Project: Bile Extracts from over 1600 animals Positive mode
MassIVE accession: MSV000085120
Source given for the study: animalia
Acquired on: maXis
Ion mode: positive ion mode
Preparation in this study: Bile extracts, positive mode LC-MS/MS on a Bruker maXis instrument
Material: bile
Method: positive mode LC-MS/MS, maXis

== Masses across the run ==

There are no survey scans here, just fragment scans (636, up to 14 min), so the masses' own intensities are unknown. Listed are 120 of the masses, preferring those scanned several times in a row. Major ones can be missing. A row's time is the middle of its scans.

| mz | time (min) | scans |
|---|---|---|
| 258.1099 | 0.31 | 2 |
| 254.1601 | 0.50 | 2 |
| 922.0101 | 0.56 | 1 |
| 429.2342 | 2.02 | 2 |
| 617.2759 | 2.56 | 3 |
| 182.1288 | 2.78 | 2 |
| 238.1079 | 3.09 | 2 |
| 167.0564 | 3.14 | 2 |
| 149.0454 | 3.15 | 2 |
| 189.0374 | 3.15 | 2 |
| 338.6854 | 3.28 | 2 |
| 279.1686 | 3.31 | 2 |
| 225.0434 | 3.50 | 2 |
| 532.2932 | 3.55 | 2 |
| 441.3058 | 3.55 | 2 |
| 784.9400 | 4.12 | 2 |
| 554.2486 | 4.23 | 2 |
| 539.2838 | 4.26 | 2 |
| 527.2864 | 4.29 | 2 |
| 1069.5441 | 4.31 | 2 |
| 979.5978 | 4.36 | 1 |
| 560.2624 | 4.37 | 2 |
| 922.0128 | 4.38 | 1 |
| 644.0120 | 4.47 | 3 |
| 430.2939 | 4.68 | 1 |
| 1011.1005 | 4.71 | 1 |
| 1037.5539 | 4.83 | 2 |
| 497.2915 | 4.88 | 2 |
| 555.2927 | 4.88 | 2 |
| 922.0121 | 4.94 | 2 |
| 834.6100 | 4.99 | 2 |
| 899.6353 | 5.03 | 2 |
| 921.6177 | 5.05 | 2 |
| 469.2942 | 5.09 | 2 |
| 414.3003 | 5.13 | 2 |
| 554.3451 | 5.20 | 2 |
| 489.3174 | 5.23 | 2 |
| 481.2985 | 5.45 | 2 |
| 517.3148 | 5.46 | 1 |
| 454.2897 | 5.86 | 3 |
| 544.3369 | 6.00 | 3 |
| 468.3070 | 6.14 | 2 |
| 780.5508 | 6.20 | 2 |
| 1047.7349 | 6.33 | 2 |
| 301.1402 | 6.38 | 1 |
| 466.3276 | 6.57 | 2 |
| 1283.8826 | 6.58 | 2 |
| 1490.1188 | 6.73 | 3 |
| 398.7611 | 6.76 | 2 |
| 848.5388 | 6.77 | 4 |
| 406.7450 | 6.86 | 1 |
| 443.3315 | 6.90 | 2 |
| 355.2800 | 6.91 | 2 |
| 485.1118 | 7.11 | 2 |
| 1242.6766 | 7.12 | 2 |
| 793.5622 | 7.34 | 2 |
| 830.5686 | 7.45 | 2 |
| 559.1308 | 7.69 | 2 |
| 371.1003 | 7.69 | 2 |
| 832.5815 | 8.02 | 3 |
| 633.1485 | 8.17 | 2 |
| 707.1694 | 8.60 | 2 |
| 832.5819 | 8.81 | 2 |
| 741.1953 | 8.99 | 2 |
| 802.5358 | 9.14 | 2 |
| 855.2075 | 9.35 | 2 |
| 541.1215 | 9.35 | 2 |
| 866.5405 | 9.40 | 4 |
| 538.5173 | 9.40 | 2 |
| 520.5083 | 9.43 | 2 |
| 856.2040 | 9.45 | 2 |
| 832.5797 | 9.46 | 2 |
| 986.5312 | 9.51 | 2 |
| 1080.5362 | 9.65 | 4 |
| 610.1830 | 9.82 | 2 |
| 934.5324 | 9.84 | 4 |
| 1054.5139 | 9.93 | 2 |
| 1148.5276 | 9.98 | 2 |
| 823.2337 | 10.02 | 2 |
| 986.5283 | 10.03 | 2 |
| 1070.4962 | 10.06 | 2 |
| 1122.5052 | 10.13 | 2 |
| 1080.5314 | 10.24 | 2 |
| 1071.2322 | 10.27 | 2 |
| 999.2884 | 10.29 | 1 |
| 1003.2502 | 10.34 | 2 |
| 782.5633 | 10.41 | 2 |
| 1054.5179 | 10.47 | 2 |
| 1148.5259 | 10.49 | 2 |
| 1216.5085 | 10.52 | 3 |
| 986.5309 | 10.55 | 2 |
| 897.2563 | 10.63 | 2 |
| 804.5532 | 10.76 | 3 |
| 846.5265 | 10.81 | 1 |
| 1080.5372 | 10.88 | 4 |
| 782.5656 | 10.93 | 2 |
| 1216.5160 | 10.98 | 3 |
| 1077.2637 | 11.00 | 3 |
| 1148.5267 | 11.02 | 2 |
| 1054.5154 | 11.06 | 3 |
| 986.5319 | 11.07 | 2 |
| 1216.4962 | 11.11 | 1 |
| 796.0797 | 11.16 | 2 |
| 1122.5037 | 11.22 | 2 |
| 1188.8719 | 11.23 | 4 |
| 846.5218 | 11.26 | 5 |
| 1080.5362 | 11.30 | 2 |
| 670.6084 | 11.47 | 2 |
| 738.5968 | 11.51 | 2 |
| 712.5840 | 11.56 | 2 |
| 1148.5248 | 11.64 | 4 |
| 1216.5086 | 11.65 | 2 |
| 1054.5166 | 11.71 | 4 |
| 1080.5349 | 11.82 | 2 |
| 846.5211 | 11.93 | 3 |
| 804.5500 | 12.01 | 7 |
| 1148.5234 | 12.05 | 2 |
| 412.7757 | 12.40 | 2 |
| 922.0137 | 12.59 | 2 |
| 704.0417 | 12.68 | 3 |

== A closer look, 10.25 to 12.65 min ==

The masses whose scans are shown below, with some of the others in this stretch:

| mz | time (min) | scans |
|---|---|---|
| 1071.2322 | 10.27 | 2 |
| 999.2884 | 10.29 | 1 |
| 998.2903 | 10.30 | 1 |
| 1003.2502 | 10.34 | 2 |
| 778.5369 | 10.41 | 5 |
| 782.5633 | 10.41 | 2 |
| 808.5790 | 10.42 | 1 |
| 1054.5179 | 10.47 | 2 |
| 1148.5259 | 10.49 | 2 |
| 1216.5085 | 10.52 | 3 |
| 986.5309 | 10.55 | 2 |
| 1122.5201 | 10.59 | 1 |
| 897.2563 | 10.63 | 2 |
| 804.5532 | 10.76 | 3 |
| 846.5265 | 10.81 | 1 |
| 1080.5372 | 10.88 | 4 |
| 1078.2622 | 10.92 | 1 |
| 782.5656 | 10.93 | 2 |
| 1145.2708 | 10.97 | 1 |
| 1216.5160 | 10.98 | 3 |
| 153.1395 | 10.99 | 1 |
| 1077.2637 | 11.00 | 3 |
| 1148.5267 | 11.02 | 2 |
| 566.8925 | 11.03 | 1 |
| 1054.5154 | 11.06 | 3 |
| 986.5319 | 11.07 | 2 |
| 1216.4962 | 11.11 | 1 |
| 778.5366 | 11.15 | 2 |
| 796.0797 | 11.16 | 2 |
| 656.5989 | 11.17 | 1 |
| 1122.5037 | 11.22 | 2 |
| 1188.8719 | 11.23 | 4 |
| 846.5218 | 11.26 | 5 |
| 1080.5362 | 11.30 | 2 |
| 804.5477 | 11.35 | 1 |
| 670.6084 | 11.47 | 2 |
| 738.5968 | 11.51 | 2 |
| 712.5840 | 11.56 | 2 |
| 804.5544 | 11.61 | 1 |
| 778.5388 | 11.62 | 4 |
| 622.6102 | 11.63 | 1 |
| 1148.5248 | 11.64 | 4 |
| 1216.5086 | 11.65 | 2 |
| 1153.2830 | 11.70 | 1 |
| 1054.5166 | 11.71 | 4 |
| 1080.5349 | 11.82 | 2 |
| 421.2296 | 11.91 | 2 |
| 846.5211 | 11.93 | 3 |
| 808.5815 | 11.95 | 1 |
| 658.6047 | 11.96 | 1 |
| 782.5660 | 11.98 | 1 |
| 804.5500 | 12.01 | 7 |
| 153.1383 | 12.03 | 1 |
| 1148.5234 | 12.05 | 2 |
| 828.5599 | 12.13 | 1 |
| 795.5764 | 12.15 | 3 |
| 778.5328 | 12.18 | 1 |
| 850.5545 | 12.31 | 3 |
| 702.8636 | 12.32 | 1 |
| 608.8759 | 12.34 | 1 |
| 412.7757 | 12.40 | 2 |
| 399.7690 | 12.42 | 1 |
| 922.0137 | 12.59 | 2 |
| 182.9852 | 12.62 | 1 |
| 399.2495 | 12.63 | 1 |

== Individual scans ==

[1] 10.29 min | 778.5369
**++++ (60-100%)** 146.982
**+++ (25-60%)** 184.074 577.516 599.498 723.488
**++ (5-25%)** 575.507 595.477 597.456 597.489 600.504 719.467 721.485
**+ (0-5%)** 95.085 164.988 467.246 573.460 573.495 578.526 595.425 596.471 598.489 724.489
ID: Ion formula probably C42H78NNaO8P+. Likely class: Glycerophospholipids.
Peak assignments: 575.507 C37H67O4+; 719.467 C39H69NaO8P+ loss of C3H9N

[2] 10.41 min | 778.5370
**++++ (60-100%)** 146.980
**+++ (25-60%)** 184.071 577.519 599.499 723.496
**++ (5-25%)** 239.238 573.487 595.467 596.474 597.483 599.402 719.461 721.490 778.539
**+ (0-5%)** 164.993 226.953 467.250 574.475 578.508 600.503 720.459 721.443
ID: Ion formula probably C44H77NO8P+. This spectrum alone may not be enough to confirm it.
Peak assignments: 239.238 C16H31O+; 573.487 C37H65O4+; 577.519 C37H69O4+; 596.474 C35H67NO4P+; 599.402 C33H60O7P+; 719.461 C41H68O8P+ loss of C3H9N; 723.496 C41H72O8P+ loss of C3H5N; 778.539 C44H77NO8P+ precursor

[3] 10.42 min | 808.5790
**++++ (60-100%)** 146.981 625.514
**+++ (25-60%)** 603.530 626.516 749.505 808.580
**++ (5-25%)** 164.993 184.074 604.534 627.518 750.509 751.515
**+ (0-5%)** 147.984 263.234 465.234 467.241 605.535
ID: Level 3: C44H84NO8P | [M+Na]+ | PC 36:2 or isomer. Only the total of carbons and double bonds is known. Class: phosphatidylcholine.
Peak assignments: 749.505 C41H75NaO8P+ loss of C3H9N; 808.580 C44H84NNaO8P+ precursor

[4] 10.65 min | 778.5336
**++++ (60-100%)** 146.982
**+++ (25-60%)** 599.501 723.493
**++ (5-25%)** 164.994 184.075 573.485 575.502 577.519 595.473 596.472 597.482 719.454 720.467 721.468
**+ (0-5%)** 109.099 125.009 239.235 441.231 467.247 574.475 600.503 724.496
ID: Ion C42H78NNaO8P+; neutral C42H78NO8P, RDBE 5; structure open.
Peak assignments: 184.075 C12H10NO+; 596.472 C33H68NNaO4P+; 719.454 C39H69NaO8P+ loss of C3H9N

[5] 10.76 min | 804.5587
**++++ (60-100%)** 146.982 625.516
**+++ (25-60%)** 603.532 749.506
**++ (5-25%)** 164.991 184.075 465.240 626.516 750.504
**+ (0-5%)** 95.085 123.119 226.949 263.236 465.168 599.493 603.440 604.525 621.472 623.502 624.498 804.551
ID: Ion formula probably C44H80NNaO8P+. Likely class: Glycerophospholipids.
Peak assignments: 164.991 C2H7NaO5P+; 804.551 C44H80NNaO8P+ precursor

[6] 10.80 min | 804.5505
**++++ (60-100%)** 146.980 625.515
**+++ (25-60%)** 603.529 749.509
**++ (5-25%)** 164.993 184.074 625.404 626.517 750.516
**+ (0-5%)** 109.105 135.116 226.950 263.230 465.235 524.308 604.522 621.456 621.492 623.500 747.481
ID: Ion formula probably C44H80NNaO8P+. Likely class: Glycerophospholipids.

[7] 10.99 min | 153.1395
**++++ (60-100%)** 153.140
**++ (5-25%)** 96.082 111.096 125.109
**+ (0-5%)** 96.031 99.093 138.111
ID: Precursor loses C2H4 to 125.109. Fragments with one fitting formula: 99.093 C5H11N2+, 96.082 C6H10N+. No formula scored well. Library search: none.

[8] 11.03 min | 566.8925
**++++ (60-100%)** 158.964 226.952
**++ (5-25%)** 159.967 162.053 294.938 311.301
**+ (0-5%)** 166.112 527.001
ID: Likely salt cluster ion.

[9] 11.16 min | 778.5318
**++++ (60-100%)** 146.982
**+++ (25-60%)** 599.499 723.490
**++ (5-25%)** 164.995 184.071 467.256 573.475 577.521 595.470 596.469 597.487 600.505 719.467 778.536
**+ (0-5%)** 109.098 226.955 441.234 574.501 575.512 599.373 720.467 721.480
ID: No formula scored well. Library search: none. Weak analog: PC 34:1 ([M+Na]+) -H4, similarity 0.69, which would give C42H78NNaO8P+.

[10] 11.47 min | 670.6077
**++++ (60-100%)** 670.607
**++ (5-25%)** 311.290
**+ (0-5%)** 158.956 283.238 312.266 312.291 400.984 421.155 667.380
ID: Composition C42H81NNaO3+; not identified further. This ion alone may not settle the call.

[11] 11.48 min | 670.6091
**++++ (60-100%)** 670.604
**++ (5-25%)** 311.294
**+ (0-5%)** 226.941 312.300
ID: A weak lead: Cer 42:2;O2, C42H81NO3, [M+Na]+. This ion alone may not settle the call.
Peak assignments: 311.294 C20H39O2+; 670.604 C42H81NNaO3+ precursor

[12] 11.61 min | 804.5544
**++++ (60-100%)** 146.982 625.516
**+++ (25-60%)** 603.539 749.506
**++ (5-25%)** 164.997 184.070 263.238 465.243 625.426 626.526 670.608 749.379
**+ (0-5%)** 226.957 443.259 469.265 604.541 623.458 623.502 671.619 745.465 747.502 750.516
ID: Ion formula probably C44H80NNaO8P+. Likely class: Glycerophospholipids.
Peak assignments: 263.238 C18H31O+; 603.539 C39H71O4+

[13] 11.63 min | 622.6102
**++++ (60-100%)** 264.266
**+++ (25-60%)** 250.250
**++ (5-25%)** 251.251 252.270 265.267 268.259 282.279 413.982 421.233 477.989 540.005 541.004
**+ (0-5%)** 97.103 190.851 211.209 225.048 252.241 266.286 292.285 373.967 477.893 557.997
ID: [M+H]+ of Cer 40:1;O2, C40H79NO3 (rule-based lipid annotation). Only the total of carbons and double bonds is known.
Peak assignments: 250.250 C17H32N+; 252.270 C17H34N+; 264.266 C18H34N+; 282.279 C18H36NO+

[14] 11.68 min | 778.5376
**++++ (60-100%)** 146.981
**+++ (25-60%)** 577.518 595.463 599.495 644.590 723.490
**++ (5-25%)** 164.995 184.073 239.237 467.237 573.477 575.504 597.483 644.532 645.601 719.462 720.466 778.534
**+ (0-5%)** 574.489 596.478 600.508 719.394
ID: Ion formula probably C44H77NO8P+. This spectrum alone may not be enough to confirm it.
Peak assignments: 164.995 C4H6O5P+; 184.073 C5H15NO4P+; 239.237 C16H31O+; 575.504 C37H67O4+; 577.518 C37H69O4+; 719.462 C41H68O8P+ loss of C3H9N; 720.466 C40H67NO8P+ loss of C4H10; 723.490 C41H72O8P+ loss of C3H5N; 778.534 C44H77NO8P+ precursor

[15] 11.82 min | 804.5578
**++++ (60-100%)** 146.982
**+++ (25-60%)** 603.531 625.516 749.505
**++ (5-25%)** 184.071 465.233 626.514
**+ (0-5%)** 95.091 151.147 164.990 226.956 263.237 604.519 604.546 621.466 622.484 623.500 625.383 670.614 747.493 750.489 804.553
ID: Ion formula probably C44H80NNaO8P+. Likely class: Glycerophospholipids.

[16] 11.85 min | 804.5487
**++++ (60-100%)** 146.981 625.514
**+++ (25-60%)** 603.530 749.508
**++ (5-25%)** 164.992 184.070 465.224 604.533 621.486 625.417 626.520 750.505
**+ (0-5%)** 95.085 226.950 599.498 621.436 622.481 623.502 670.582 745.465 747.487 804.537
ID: Ion formula probably C44H80NNaO8P+. Likely class: Glycerophospholipids.
Peak assignments: 164.992 C2H7NaO5P+

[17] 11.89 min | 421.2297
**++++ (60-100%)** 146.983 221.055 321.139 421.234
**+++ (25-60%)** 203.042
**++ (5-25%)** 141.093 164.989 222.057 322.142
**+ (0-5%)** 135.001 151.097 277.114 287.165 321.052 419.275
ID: Likely formula C18H39O7P ([M+Na]+, ion C18H39NaO7P+). Likely class: Organic phosphoric acids and derivatives.
Peak assignments: 203.042 C6H13NaO4P+; 421.234 C18H39NaO7P+ precursor

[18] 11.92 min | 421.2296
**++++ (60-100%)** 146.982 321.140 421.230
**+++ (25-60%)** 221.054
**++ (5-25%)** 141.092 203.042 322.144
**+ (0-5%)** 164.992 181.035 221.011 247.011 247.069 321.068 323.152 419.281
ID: Likely formula C18H39O7P ([M+Na]+, ion C18H39NaO7P+).

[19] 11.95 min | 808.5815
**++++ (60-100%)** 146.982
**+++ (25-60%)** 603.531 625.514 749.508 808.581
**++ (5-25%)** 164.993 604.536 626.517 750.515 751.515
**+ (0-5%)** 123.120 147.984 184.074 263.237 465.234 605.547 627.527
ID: Likely formula C44H84NO8P ([M+Na]+, ion C44H84NNaO8P+). Likely class: Glycerophospholipids.
Peak assignments: 465.234 C23H39NaO6P+; 749.508 C41H75NaO8P+ loss of C3H9N; 808.581 C44H84NNaO8P+ precursor

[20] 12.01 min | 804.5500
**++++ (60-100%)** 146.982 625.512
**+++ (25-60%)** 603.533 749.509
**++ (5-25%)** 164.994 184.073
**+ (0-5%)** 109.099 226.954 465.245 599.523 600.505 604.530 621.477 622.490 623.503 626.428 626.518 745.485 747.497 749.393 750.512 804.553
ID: Ion formula probably C44H80NNaO8P+. Likely class: Glycerophospholipids.

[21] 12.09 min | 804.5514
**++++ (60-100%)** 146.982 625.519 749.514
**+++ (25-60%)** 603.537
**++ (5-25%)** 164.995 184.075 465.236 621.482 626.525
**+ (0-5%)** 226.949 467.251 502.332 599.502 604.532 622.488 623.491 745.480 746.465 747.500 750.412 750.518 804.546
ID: Ion formula probably C44H80NNaO8P+. Likely class: Glycerophospholipids.
Peak assignments: 745.480 C41H71NaO8P+ loss of C3H9N; 804.546 C44H80NNaO8P+ precursor

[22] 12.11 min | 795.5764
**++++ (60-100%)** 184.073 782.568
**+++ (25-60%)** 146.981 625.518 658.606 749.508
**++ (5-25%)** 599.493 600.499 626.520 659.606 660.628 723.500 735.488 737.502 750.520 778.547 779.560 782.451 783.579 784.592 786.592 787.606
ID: Precursor loses NH3 to 778.547, C2H7N to 750.520. No formula scored well. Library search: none.

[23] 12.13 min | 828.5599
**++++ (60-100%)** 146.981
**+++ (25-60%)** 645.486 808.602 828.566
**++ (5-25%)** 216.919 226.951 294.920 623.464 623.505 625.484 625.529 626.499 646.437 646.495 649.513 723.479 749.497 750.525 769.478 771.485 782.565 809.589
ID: Ion formula probably C48H79NO8P+. This spectrum alone may not be enough to confirm it.

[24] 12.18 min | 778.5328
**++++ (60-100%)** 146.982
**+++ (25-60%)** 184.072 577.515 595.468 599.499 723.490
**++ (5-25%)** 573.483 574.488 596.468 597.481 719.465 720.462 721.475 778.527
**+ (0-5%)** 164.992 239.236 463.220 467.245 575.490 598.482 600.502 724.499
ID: Ion formula probably C42H78NNaO8P+. Likely class: Glycerophospholipids.
Peak assignments: 164.992 C2H7NaO5P+; 719.465 C39H69NaO8P+ loss of C3H9N; 720.462 C38H68NNaO8P+ loss of C4H10; 721.475 C39H71NaO8P+ loss of C3H7N; 778.527 C42H78NNaO8P+ precursor

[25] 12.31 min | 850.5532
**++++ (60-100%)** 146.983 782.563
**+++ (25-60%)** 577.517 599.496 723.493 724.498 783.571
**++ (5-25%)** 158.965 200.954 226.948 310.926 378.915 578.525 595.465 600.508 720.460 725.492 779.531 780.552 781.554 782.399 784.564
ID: Ion formula probably C45H82NNaO10P+. This ion alone may not settle the call.
Peak assignments: 200.954 C4H3NaO6P+

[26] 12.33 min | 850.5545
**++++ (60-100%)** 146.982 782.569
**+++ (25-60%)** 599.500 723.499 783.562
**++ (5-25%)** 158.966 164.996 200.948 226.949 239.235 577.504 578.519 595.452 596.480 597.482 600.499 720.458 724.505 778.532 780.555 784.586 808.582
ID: Ion formula probably C45H82NNaO10P+. This ion alone may not settle the call.
Peak assignments: 239.235 C16H31O+

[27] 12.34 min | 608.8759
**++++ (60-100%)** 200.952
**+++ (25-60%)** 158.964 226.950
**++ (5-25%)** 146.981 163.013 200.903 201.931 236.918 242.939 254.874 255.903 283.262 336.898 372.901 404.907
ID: Likely inorganic or metal-containing ion.

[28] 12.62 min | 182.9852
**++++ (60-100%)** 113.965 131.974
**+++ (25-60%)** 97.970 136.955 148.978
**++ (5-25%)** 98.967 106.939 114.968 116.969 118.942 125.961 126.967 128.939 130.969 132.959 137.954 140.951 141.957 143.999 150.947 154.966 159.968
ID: Likely inorganic or metal-containing ion.

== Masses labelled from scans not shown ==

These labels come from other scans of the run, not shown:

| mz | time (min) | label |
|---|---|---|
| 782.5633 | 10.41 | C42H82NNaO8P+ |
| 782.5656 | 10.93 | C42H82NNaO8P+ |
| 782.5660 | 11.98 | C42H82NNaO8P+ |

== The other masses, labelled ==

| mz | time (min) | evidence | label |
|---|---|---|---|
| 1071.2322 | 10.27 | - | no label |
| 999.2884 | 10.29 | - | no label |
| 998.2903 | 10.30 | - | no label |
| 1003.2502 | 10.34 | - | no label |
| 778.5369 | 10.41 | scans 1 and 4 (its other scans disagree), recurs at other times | tentatively C42H78NNaO8P+ (perhaps background, or a peak's tail) |
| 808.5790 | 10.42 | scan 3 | tentatively PC 36:2 or an isomer, C44H84NO8P [M+Na]+ |
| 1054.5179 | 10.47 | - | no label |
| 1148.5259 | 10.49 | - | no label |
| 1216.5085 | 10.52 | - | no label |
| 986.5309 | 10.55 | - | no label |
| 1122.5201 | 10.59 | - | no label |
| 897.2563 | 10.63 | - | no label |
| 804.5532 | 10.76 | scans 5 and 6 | tentatively C44H80NNaO8P+ |
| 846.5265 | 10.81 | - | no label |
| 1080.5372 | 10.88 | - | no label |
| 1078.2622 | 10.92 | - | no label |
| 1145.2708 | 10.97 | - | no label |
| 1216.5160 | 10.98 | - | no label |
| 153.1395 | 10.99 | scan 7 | no label |
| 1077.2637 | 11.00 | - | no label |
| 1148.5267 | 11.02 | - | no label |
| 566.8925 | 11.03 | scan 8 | probably a salt cluster ion |
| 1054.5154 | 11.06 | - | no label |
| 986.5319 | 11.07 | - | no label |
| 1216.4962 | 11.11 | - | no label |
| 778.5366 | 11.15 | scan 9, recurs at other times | no label (perhaps background, or a peak's tail) |
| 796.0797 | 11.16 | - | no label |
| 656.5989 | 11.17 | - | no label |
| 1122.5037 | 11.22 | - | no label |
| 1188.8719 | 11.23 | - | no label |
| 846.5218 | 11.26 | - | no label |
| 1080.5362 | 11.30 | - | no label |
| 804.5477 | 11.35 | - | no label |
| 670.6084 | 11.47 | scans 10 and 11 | tentatively Cer 42:2;O2, C42H81NO3 [M+Na]+ |
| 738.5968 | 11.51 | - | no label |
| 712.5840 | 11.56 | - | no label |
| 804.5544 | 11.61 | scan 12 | tentatively C44H80NNaO8P+ |
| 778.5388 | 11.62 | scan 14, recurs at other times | tentatively C44H77NO8P+ (perhaps background, or a peak's tail) |
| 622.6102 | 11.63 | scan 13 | Cer 40:1;O2, C40H79NO3 [M+H]+ |
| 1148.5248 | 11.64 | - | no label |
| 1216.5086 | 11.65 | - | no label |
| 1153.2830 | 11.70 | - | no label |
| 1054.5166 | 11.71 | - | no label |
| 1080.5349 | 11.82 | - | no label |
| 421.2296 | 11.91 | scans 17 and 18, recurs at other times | probably C18H39O7P [M+Na]+ (perhaps background, or a peak's tail) |
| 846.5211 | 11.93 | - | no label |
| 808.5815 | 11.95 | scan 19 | probably C44H84NO8P [M+Na]+ |
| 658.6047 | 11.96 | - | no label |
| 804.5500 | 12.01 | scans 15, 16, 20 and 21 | tentatively C44H80NNaO8P+ |
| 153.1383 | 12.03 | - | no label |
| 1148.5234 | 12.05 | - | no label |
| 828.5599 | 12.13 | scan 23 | tentatively C48H79NO8P+ |
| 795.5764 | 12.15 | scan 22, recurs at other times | no label (perhaps background, or a peak's tail) |
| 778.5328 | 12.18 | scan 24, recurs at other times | tentatively C42H78NNaO8P+ (perhaps background, or a peak's tail) |
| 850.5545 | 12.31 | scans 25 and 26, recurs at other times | tentatively C45H82NNaO10P+ (perhaps background, or a peak's tail) |
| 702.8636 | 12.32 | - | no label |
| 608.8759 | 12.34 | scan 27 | probably an inorganic or metal-containing ion |
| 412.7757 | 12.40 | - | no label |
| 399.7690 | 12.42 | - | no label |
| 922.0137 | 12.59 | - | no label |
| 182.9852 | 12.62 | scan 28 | probably an inorganic or metal-containing ion |
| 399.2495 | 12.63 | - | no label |